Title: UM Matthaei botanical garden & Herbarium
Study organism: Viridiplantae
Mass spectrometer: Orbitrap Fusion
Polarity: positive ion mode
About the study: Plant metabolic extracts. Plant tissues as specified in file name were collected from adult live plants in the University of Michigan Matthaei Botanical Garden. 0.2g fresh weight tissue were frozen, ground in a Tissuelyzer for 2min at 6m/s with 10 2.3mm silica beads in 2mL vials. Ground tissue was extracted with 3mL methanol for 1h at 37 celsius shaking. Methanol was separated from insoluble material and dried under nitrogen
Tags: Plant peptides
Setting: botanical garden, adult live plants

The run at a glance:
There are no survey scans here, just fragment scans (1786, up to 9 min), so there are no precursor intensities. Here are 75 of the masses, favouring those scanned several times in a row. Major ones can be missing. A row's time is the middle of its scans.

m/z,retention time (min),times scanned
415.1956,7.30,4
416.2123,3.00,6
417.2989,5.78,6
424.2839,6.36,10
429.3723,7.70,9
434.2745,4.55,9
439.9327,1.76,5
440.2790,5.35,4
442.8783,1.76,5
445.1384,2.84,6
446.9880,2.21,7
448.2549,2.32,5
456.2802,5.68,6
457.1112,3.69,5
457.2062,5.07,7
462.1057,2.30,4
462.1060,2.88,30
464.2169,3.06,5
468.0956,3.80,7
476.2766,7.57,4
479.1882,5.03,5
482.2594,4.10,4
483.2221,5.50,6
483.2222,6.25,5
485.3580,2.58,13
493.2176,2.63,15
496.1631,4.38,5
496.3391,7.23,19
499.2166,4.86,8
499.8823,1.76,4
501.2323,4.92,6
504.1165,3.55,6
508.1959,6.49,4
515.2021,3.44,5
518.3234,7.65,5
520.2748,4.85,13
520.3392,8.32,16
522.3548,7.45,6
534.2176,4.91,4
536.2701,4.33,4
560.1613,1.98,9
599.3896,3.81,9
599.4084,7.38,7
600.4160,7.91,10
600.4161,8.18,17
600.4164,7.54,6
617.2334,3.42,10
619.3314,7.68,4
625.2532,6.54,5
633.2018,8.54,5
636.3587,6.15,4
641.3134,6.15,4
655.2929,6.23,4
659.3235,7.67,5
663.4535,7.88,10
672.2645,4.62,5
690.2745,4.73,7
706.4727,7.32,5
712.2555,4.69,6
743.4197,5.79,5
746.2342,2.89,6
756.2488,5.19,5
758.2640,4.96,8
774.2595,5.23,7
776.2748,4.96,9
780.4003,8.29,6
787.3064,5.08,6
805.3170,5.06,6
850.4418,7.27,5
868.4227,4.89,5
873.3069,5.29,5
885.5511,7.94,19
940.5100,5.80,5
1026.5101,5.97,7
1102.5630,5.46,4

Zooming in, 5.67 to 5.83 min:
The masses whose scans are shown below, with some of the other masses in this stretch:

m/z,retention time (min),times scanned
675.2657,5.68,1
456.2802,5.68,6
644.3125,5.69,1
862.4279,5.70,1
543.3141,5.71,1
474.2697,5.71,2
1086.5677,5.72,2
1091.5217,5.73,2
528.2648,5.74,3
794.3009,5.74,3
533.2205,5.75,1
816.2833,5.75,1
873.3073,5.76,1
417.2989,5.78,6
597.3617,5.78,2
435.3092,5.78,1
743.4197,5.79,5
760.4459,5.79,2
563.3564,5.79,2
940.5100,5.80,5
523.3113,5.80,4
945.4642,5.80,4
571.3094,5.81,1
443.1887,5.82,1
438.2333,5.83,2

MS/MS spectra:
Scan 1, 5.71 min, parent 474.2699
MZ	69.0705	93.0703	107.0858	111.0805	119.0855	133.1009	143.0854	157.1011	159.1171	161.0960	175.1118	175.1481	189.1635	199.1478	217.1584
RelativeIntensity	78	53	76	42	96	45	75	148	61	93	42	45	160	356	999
C23H40NO9+; most likely C23H36O9 as [M+NH4]+. No structure assigned. Confidence 0.94. Class: Prenol lipids.
Fragment ions:
69.0705 C5H9+
93.0703 C7H9+
107.0858 C8H11+
111.0805 C7H11O+
119.0855 C9H11+
133.1009 C10H13+
143.0854 C11H11+
157.1011 C12H13+
159.1171 C12H15+
161.0960 C11H13O+
175.1118 C12H15O+
175.1481 C13H19+
189.1635 C14H21+
199.1478 C15H19+
217.1584 C15H21O+

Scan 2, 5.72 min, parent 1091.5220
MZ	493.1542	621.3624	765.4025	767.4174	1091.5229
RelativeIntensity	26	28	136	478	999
Tentatively C=CC(C)(CCC=C(C)CCC=C(C)CCC=C(C)COC1OC(COC2OC(C)C(O)C(O)C2O)C(OC2OC(C)C(O)C(O)C2O)C(O)C1O)OC1OC(CO)C(OC2OC(C)C(O)C(O)C2O)C(O)C1O or a related isomer (C50H84O24, [M+Na]+). Confidence 0.50.
Candidates for C50H84O24 [M+Na]+, with the chance of each:
C=CC(C)(CCC=C(C)CCC=C(C)CCC=C(C)COC1OC(COC2OC(C)C(O)C(O)C2O)C(OC2OC(C)C(O)C(O)C2O)C(O)C1O)OC1OC(CO)C(OC2OC(C)C(O)C(O)C2O)C(O)C1O: 36%
something else: 64%
Fragment ions:
765.4025 C38H62NaO14+
767.4174 C38H64NaO14+
1091.5229 C50H84NaO24+ (precursor)

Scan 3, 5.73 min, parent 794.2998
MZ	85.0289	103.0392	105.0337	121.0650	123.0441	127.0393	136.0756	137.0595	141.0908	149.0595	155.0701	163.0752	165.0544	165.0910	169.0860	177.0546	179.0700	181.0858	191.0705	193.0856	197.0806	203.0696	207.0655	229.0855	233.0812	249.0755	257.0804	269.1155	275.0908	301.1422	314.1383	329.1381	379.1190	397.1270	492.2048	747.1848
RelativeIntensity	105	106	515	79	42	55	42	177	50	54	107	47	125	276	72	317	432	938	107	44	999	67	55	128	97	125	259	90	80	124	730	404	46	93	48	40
Best ion formula, uncertain: C41H48NO15+. Confidence 0.59.
Fragment ions:
85.0289 C4H5O2+
103.0392 C4H7O3+
105.0337 C7H5O+
121.0650 C8H9O+
123.0441 C7H7O2+
127.0393 C6H7O3+
136.0756 C8H10NO+
137.0595 C8H9O2+
141.0908 C8H13O2+
149.0595 C9H9O2+
155.0701 C8H11O3+
163.0752 C10H11O2+
165.0544 C9H9O3+
165.0910 C10H13O2+
169.0860 C9H13O3+
177.0546 C10H9O3+
179.0700 C10H11O3+
181.0858 C10H13O3+
191.0705 C11H11O3+
193.0856 C11H13O3+
197.0806 C10H13O4+
203.0696 C12H11O3+
207.0655 C11H11O4+
229.0855 C14H13O3+
233.0812 C13H13O4+
249.0755 C13H13O5+
257.0804 C15H13O4+
275.0908 C15H15O5+
314.1383 C18H20NO4+
329.1381 C19H21O5+
397.1270 C22H21O7+

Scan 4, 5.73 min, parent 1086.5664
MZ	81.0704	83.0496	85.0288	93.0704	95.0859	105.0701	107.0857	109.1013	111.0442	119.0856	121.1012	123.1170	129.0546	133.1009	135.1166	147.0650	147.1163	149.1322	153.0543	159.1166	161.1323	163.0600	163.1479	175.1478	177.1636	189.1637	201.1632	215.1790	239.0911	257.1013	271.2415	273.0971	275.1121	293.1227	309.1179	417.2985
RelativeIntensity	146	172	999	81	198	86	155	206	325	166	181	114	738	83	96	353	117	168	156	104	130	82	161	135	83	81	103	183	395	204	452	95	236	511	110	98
Appears at about the same time as scan 2, and the two masses fit one molecule, C50H84O24, as [M+Na]+ there and [M+NH4]+ here. Tentatively C=CC(C)(CCC=C(C)CCC=C(C)CCC=C(C)COC1OC(COC2OC(C)C(O)C(O)C2O)C(OC2OC(C)C(O)C(O)C2O)C(O)C1O)OC1OC(CO)C(OC2OC(C)C(O)C(O)C2O)C(O)C1O or a related isomer (C50H84O24, [M+NH4]+). Confidence 0.51. Class: Prenol lipids.
Candidates for C50H84O24 [M+NH4]+, with the chance of each:
C=CC(C)(CCC=C(C)CCC=C(C)CCC=C(C)COC1OC(COC2OC(C)C(O)C(O)C2O)C(OC2OC(C)C(O)C(O)C2O)C(O)C1O)OC1OC(CO)C(OC2OC(C)C(O)C(O)C2O)C(O)C1O: 29%
something else: 71%
Fragment ions:
81.0704 C6H9+
83.0496 C5H7O+
85.0288 C4H5O2+
93.0704 C7H9+
95.0859 C7H11+
105.0701 C8H9+
107.0857 C8H11+
109.1013 C8H13+
111.0442 C6H7O2+
119.0856 C9H11+
121.1012 C9H13+
123.1170 C9H15+
129.0546 C6H9O3+
133.1009 C10H13+
135.1166 C10H15+
147.0650 C6H11O4+
147.1163 C11H15+
149.1322 C11H17+
153.0543 C8H9O3+
159.1166 C12H15+
161.1323 C12H17+
163.0600 C6H11O5+
163.1479 C12H19+
175.1478 C13H19+
177.1636 C13H21+
189.1637 C14H21+
201.1632 C15H21+
215.1790 C16H23+
239.0911 C12H15O5+
257.1013 C12H17O6+
271.2415 C20H31+
273.0971 C12H17O7+
275.1121 C12H19O7+
293.1227 C12H21O8+
309.1179 C12H21O9+
417.2985 C26H41O4+

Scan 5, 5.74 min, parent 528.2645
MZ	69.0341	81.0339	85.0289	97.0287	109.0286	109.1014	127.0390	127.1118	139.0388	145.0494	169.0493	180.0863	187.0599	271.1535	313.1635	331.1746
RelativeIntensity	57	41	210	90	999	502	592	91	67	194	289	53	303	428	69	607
C22H42NO13+; most likely C22H38O13 as [M+NH4]+. No structure assigned. Confidence 1.00. Class: Saccharolipids.
Fragment ions:
69.0341 C4H5O+
81.0339 C5H5O+
85.0289 C4H5O2+
97.0287 C5H5O2+
109.0286 C6H5O2+
109.1014 C8H13+
127.0390 C6H7O3+
127.1118 C8H15O+
139.0388 C7H7O3+
145.0494 C6H9O4+
169.0493 C8H9O4+
180.0863 C6H14NO5+
187.0599 C8H11O5+
271.1535 C14H23O5+
331.1746 C16H27O7+ loss of C6H15NO6

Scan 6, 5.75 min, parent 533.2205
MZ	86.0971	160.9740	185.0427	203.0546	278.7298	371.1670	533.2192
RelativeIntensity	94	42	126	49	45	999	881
Comes out with scan 5, and the two masses fit one molecule, C22H38O13, as [M+NH4]+ there and [M+Na]+ here. So this ion is probably C22H38NaO13+.
Candidates for C22H38O13 [M+Na]+, with the chance of each:
CC(C)CC(=O)OC1C(CO)OC(OC2(CO)OC(CO)C(O)C2O)C(OC(=O)CC(C)C)C1O: 5%
CC(C)CC(=O)OC1C(CO)OC(OC2(CO)OC(CO)C(O)C2O)C(O)C1OC(=O)CC(C)C: 4%
CCC(C)C(=O)OC1C(O)C(OC2(CO)OC(CO)C(O)C2O)OC(CO)C1OC(=O)CC(C)C: 3%
something else: 88%
Fragment ions:
185.0427 C6H10NaO5+
203.0546 C8H11O6+
371.1670 C16H28NaO8+ loss of C6H10O5
533.2192 C22H38NaO13+ (precursor)

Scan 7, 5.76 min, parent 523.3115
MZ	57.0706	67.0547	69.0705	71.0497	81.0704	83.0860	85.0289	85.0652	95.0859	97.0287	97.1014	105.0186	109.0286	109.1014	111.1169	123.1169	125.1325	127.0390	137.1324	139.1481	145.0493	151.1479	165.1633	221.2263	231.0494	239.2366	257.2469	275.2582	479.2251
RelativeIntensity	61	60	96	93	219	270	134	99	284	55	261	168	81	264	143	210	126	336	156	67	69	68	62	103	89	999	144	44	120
C25H47O11+; most likely C25H46O11 as [M+H]+. No structure assigned. Confidence 0.74.
Fragment ions:
57.0706 C4H9+
67.0547 C5H7+
69.0705 C5H9+
71.0497 C4H7O+
81.0704 C6H9+
83.0860 C6H11+
85.0289 C4H5O2+
85.0652 C5H9O+
95.0859 C7H11+
97.0287 C5H5O2+
97.1014 C7H13+
105.0186 C3H5O4+
109.0286 C6H5O2+
109.1014 C8H13+
111.1169 C8H15+
123.1169 C9H15+
125.1325 C9H17+
127.0390 C6H7O3+
137.1324 C10H17+
139.1481 C10H19+
145.0493 C6H9O4+
151.1479 C11H19+
165.1633 C12H21+
221.2263 C16H29+
231.0494 C9H11O7+
239.2366 C16H31O+
257.2469 C16H33O2+
275.2582 C16H35O3+

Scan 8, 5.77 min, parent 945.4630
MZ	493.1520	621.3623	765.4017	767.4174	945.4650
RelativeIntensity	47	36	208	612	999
C44H74NaO20+; most likely C44H74O20 as [M+Na]+. No structure assigned. Confidence 0.84. Class: Prenol lipids.
Fragment ions:
493.1520 C18H30NaO14+
765.4017 C38H62NaO14+ loss of C6H12O6
767.4174 C38H64NaO14+ loss of C6H10O6
945.4650 C44H74NaO20+ (precursor)

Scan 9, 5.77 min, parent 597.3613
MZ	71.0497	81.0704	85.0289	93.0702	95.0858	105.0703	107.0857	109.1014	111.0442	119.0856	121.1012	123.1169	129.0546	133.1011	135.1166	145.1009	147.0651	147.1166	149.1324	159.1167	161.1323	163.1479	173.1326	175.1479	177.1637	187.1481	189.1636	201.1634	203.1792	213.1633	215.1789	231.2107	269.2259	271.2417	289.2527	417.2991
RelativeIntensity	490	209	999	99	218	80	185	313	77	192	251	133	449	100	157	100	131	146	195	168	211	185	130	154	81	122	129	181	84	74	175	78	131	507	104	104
Ion formula C32H53O10+; adduct and structure open. Confidence 1.00. Class: Prenol lipids.
Fragment ions:
71.0497 C4H7O+
81.0704 C6H9+
85.0289 C4H5O2+
93.0702 C7H9+
95.0858 C7H11+
105.0703 C8H9+
107.0857 C8H11+
109.1014 C8H13+
111.0442 C6H7O2+
119.0856 C9H11+
121.1012 C9H13+
123.1169 C9H15+
129.0546 C6H9O3+
133.1011 C10H13+
135.1166 C10H15+
145.1009 C11H13+
147.0651 C6H11O4+
147.1166 C11H15+
149.1324 C11H17+
159.1167 C12H15+
161.1323 C12H17+
163.1479 C12H19+
173.1326 C13H17+
175.1479 C13H19+
177.1637 C13H21+
187.1481 C14H19+
189.1636 C14H21+
201.1634 C15H21+
203.1792 C15H23+
213.1633 C16H21+
215.1789 C16H23+
231.2107 C17H27+
269.2259 C20H29+
271.2417 C20H31+
289.2527 C20H33O+
417.2991 C26H41O4+ loss of C6H12O6

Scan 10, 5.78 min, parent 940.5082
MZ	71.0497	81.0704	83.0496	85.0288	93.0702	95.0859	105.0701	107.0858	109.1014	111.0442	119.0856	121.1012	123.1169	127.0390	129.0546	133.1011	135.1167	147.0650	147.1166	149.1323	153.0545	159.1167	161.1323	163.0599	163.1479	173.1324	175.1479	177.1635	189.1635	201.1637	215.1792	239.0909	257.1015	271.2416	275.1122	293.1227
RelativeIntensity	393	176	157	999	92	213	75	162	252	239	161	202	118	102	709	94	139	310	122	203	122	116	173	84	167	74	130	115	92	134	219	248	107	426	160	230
Comes out with scan 8, and together they fit one molecule, C44H74O20, as [M+Na]+ there and [M+NH4]+ here. [M+NH4]+ of C44H74O20: Hexsose-deoxyHexose + Hexsose-deoxyHexose + C20H32, C=CC(C)(CCC=C(C)CCC=C(C)CCC=C(C)COC1OC(COC2OC(C)C(O)C(O)C2O)C(O)C(O)C1O)OC1OC(CO)C(OC2OC(C)C(O)C(O)C2O)C(O)C1O, or an isomer much like it. Confidence 0.96. Class: Prenol lipids.
Fragment ions:
71.0497 C4H7O+
81.0704 C6H9+
83.0496 C5H7O+
85.0288 C4H5O2+
93.0702 C7H9+
95.0859 C7H11+
105.0701 C8H9+
107.0858 C8H11+
109.1014 C8H13+
111.0442 C6H7O2+
119.0856 C9H11+
121.1012 C9H13+
123.1169 C9H15+
127.0390 C6H7O3+
129.0546 C6H9O3+
133.1011 C10H13+
135.1167 C10H15+
147.0650 C6H11O4+
147.1166 C11H15+
149.1323 C11H17+
153.0545 C8H9O3+
159.1167 C12H15+
161.1323 C12H17+
163.0599 C6H11O5+
163.1479 C12H19+
173.1324 C13H17+
175.1479 C13H19+
177.1635 C13H21+
189.1635 C14H21+
201.1637 C15H21+
215.1792 C16H23+
239.0909 C12H15O5+
257.1015 C12H17O6+
271.2416 C20H31+
275.1122 C12H19O7+
293.1227 C12H21O8+

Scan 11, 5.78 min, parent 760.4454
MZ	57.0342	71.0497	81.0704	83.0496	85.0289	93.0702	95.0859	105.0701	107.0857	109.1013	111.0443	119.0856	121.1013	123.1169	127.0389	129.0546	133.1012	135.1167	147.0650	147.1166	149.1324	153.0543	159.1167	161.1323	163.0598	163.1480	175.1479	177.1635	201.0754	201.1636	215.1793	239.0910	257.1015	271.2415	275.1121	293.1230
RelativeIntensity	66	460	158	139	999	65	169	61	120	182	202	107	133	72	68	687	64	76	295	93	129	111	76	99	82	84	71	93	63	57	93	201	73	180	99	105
C38H66NO14+; most likely C38H62O14 as [M+NH4]+. No structure assigned. Confidence 1.00. Class: Prenol lipids.
Fragment ions:
57.0342 C3H5O+
71.0497 C4H7O+
81.0704 C6H9+
83.0496 C5H7O+
85.0289 C4H5O2+
93.0702 C7H9+
95.0859 C7H11+
105.0701 C8H9+
107.0857 C8H11+
109.1013 C8H13+
111.0443 C6H7O2+
119.0856 C9H11+
121.1013 C9H13+
123.1169 C9H15+
127.0389 C6H7O3+
129.0546 C6H9O3+
133.1012 C10H13+
135.1167 C10H15+
147.0650 C6H11O4+
147.1166 C11H15+
149.1324 C11H17+
153.0543 C8H9O3+
159.1167 C12H15+
161.1323 C12H17+
163.0598 C6H11O5+
163.1480 C12H19+
175.1479 C13H19+
177.1635 C13H21+
201.0754 C9H13O5+
201.1636 C15H21+
215.1793 C16H23+
239.0910 C12H15O5+
257.1015 C12H17O6+
271.2415 C20H31+
275.1121 C12H19O7+
293.1230 C12H21O8+

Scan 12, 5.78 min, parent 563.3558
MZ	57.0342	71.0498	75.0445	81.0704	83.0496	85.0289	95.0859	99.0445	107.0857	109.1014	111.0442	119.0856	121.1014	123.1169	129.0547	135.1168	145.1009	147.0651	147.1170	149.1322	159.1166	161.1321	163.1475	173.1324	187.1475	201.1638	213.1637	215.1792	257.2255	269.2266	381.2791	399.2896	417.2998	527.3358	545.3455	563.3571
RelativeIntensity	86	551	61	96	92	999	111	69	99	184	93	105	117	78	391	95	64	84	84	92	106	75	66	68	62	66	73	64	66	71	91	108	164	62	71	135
Ion formula C32H51O8+; adduct and structure open. Confidence 0.97.
Fragment ions:
57.0342 C3H5O+
71.0498 C4H7O+
75.0445 C3H7O2+
81.0704 C6H9+
83.0496 C5H7O+
85.0289 C4H5O2+
95.0859 C7H11+
99.0445 C5H7O2+
107.0857 C8H11+
109.1014 C8H13+
111.0442 C6H7O2+
119.0856 C9H11+
121.1014 C9H13+
123.1169 C9H15+
129.0547 C6H9O3+
135.1168 C10H15+
145.1009 C11H13+
147.0651 C6H11O4+
147.1170 C11H15+
149.1322 C11H17+
159.1166 C12H15+
161.1321 C12H17+
163.1475 C12H19+
173.1324 C13H17+
187.1475 C14H19+
201.1638 C15H21+
213.1637 C16H21+
215.1792 C16H23+
257.2255 C19H29+
269.2266 C20H29+
381.2791 C26H37O2+ loss of C6H14O6
399.2896 C26H39O3+ loss of C6H12O5
417.2998 C26H41O4+ loss of C6H10O4
527.3358 C32H47O6+ loss of 2 H2O
545.3455 C32H49O7+ loss of H2O
563.3571 C32H51O8+ (precursor)

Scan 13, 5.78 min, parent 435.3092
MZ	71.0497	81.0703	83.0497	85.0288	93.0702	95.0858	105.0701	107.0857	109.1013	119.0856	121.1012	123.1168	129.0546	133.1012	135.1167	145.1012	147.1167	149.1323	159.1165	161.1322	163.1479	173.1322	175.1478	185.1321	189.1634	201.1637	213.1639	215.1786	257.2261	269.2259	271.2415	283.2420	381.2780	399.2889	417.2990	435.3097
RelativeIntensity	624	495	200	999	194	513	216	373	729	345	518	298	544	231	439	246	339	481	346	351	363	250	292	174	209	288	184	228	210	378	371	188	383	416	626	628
Ion formula C26H43O5+; adduct and structure open. Confidence 0.98.
Fragment ions:
71.0497 C4H7O+
81.0703 C6H9+
83.0497 C5H7O+
85.0288 C4H5O2+
93.0702 C7H9+
95.0858 C7H11+
105.0701 C8H9+
107.0857 C8H11+
109.1013 C8H13+
119.0856 C9H11+
121.1012 C9H13+
123.1168 C9H15+
129.0546 C6H9O3+
133.1012 C10H13+
135.1167 C10H15+
145.1012 C11H13+
147.1167 C11H15+
149.1323 C11H17+
159.1165 C12H15+
161.1322 C12H17+
163.1479 C12H19+
173.1322 C13H17+
175.1478 C13H19+
185.1321 C14H17+
189.1634 C14H21+
201.1637 C15H21+
213.1639 C16H21+
215.1786 C16H23+
257.2261 C19H29+ loss of C7H14O5
269.2259 C20H29+ loss of C6H14O5
271.2415 C20H31+ loss of C6H12O5
283.2420 C21H31+ loss of C5H12O5
381.2780 C26H37O2+ loss of 3 H2O
399.2889 C26H39O3+ loss of 2 H2O
417.2990 C26H41O4+ loss of H2O
435.3097 C26H43O5+ (precursor)

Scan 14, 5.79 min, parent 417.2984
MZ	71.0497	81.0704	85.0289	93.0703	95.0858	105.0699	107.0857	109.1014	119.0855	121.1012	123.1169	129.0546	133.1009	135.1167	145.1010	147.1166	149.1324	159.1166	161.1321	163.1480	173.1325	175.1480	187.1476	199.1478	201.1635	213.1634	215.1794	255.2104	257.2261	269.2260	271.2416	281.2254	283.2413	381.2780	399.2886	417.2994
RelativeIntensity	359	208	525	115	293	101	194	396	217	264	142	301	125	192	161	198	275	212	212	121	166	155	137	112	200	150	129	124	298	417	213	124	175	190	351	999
Ion formula C26H41O4+; adduct and structure open. Confidence 0.99.
Fragment ions:
71.0497 C4H7O+
81.0704 C6H9+
85.0289 C4H5O2+
93.0703 C7H9+
95.0858 C7H11+
105.0699 C8H9+
107.0857 C8H11+
109.1014 C8H13+
119.0855 C9H11+
121.1012 C9H13+
123.1169 C9H15+
129.0546 C6H9O3+
133.1009 C10H13+
135.1167 C10H15+
145.1010 C11H13+
147.1166 C11H15+
149.1324 C11H17+
159.1166 C12H15+
161.1321 C12H17+
163.1480 C12H19+
173.1325 C13H17+
175.1480 C13H19+
187.1476 C14H19+
199.1478 C15H19+
201.1635 C15H21+
213.1634 C16H21+
215.1794 C16H23+
255.2104 C19H27+ loss of C7H14O4
257.2261 C19H29+ loss of C7H12O4
269.2260 C20H29+ loss of C6H12O4
271.2416 C20H31+ loss of C6H10O4
281.2254 C21H29+ loss of C5H12O4
283.2413 C21H31+ loss of C5H10O4
381.2780 C26H37O2+ loss of 2 H2O
399.2886 C26H39O3+ loss of H2O
417.2994 C26H41O4+ (precursor)

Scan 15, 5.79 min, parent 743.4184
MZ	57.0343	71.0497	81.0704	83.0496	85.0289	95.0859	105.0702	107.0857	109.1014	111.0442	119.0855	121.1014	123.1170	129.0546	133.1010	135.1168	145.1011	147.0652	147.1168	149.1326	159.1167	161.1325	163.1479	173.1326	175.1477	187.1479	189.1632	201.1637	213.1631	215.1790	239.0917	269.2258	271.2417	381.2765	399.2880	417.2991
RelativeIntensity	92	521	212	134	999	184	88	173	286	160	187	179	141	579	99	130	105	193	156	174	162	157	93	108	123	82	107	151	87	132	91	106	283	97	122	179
Elutes with scan 11, and together they fit one molecule, C38H62O14, as [M+NH4]+ there and [M+H]+ here. So this ion is probably C38H63O14+.
Fragment ions:
57.0343 C3H5O+
71.0497 C4H7O+
81.0704 C6H9+
83.0496 C5H7O+
85.0289 C4H5O2+
95.0859 C7H11+
105.0702 C8H9+
107.0857 C8H11+
109.1014 C8H13+
111.0442 C6H7O2+
119.0855 C9H11+
121.1014 C9H13+
123.1170 C9H15+
129.0546 C6H9O3+
133.1010 C10H13+
135.1168 C10H15+
145.1011 C11H13+
147.0652 C6H11O4+
147.1168 C11H15+
149.1326 C11H17+
159.1167 C12H15+
161.1325 C12H17+
163.1479 C12H19+
173.1326 C13H17+
175.1477 C13H19+
187.1479 C14H19+
189.1632 C14H21+
201.1637 C15H21+
213.1631 C16H21+
215.1790 C16H23+
239.0917 C12H15O5+
269.2258 C20H29+
271.2417 C20H31+
399.2880 C26H39O3+
417.2991 C26H41O4+

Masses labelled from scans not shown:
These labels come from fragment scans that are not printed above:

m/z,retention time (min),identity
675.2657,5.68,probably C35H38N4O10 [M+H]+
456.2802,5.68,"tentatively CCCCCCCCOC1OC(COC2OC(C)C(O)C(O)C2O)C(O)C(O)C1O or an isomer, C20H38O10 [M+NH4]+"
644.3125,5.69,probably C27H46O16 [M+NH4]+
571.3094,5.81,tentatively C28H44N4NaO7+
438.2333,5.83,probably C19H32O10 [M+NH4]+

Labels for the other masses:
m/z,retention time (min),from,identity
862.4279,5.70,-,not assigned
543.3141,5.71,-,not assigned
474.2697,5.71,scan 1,probably C23H36O9 [M+NH4]+
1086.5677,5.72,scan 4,"tentatively C=CC(C)(CCC=C(C)CCC=C(C)CCC=C(C)COC1OC(COC2OC(C)C(O)C(O)C2O)C(OC2OC(C)C(O)C(O)C2O)C(O)C1O)OC1OC(CO)C(OC2OC(C)C(O)C(O)C2O)C(O)C1O or an isomer, C50H84O24 [M+NH4]+"
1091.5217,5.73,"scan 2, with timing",probably [M+Na]+ of the molecule that gives 1086.5677 (C50H84O24)
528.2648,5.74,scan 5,probably C22H38O13 [M+NH4]+
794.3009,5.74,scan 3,tentatively C41H48NO15+
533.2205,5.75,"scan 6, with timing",probably [M+Na]+ of the molecule that gives 528.2648 (C22H38O13)
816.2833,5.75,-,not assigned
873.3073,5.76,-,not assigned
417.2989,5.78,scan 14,C26H41O4+
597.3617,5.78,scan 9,C32H53O10+
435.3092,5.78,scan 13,C26H43O5+
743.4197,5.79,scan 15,probably C38H62O14 [M+H]+
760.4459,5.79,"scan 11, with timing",probably [M+NH4]+ of the molecule that gives 743.4197 (C38H62O14)
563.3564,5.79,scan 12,C32H51O8+
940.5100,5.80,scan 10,"Hexsose-deoxyHexose + Hexsose-deoxyHexose + C20H32 or an isomer, C44H74O20 [M+NH4]+"
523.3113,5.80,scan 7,probably C25H46O11 [M+H]+
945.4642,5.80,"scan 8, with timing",probably [M+Na]+ of the molecule that gives 940.5100 (C44H74O20)
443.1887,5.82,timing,probably [M+Na]+ of the molecule that gives 438.2333 (C19H32O10)

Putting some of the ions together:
- At 5.72 min, 2 masses probably come from one molecule, tentatively C=CC(C)(CCC=C(C)CCC=C(C)CCC=C(C)COC1OC(COC2OC(C)C(O)C(O)C2O)C(OC2OC(C)C(O)C(O)C2O)C(O)C1O)OC1OC(CO)C(OC2OC(C)C(O)C(O)C2O)C(O)C1O or an isomer (C50H84O24): 1086.5677 [M+NH4]+ and 1091.5217 [M+Na]+.
- At 5.74 min, 2 masses probably come from one molecule, C22H38O13: 528.2648 [M+NH4]+ and 533.2205 [M+Na]+.
- At 5.79 min, 2 masses probably come from one molecule, C38H62O14: 743.4197 [M+H]+ and 760.4459 [M+NH4]+.
- At 5.80 min, 2 masses probably come from one molecule, Hexsose-deoxyHexose + Hexsose-deoxyHexose + C20H32 or an isomer (C44H74O20): 940.5100 [M+NH4]+ and 945.4642 [M+Na]+.
- At 5.83 min, 2 masses probably come from one molecule, C19H32O10: 438.2333 [M+NH4]+ and 443.1887 [M+Na]+.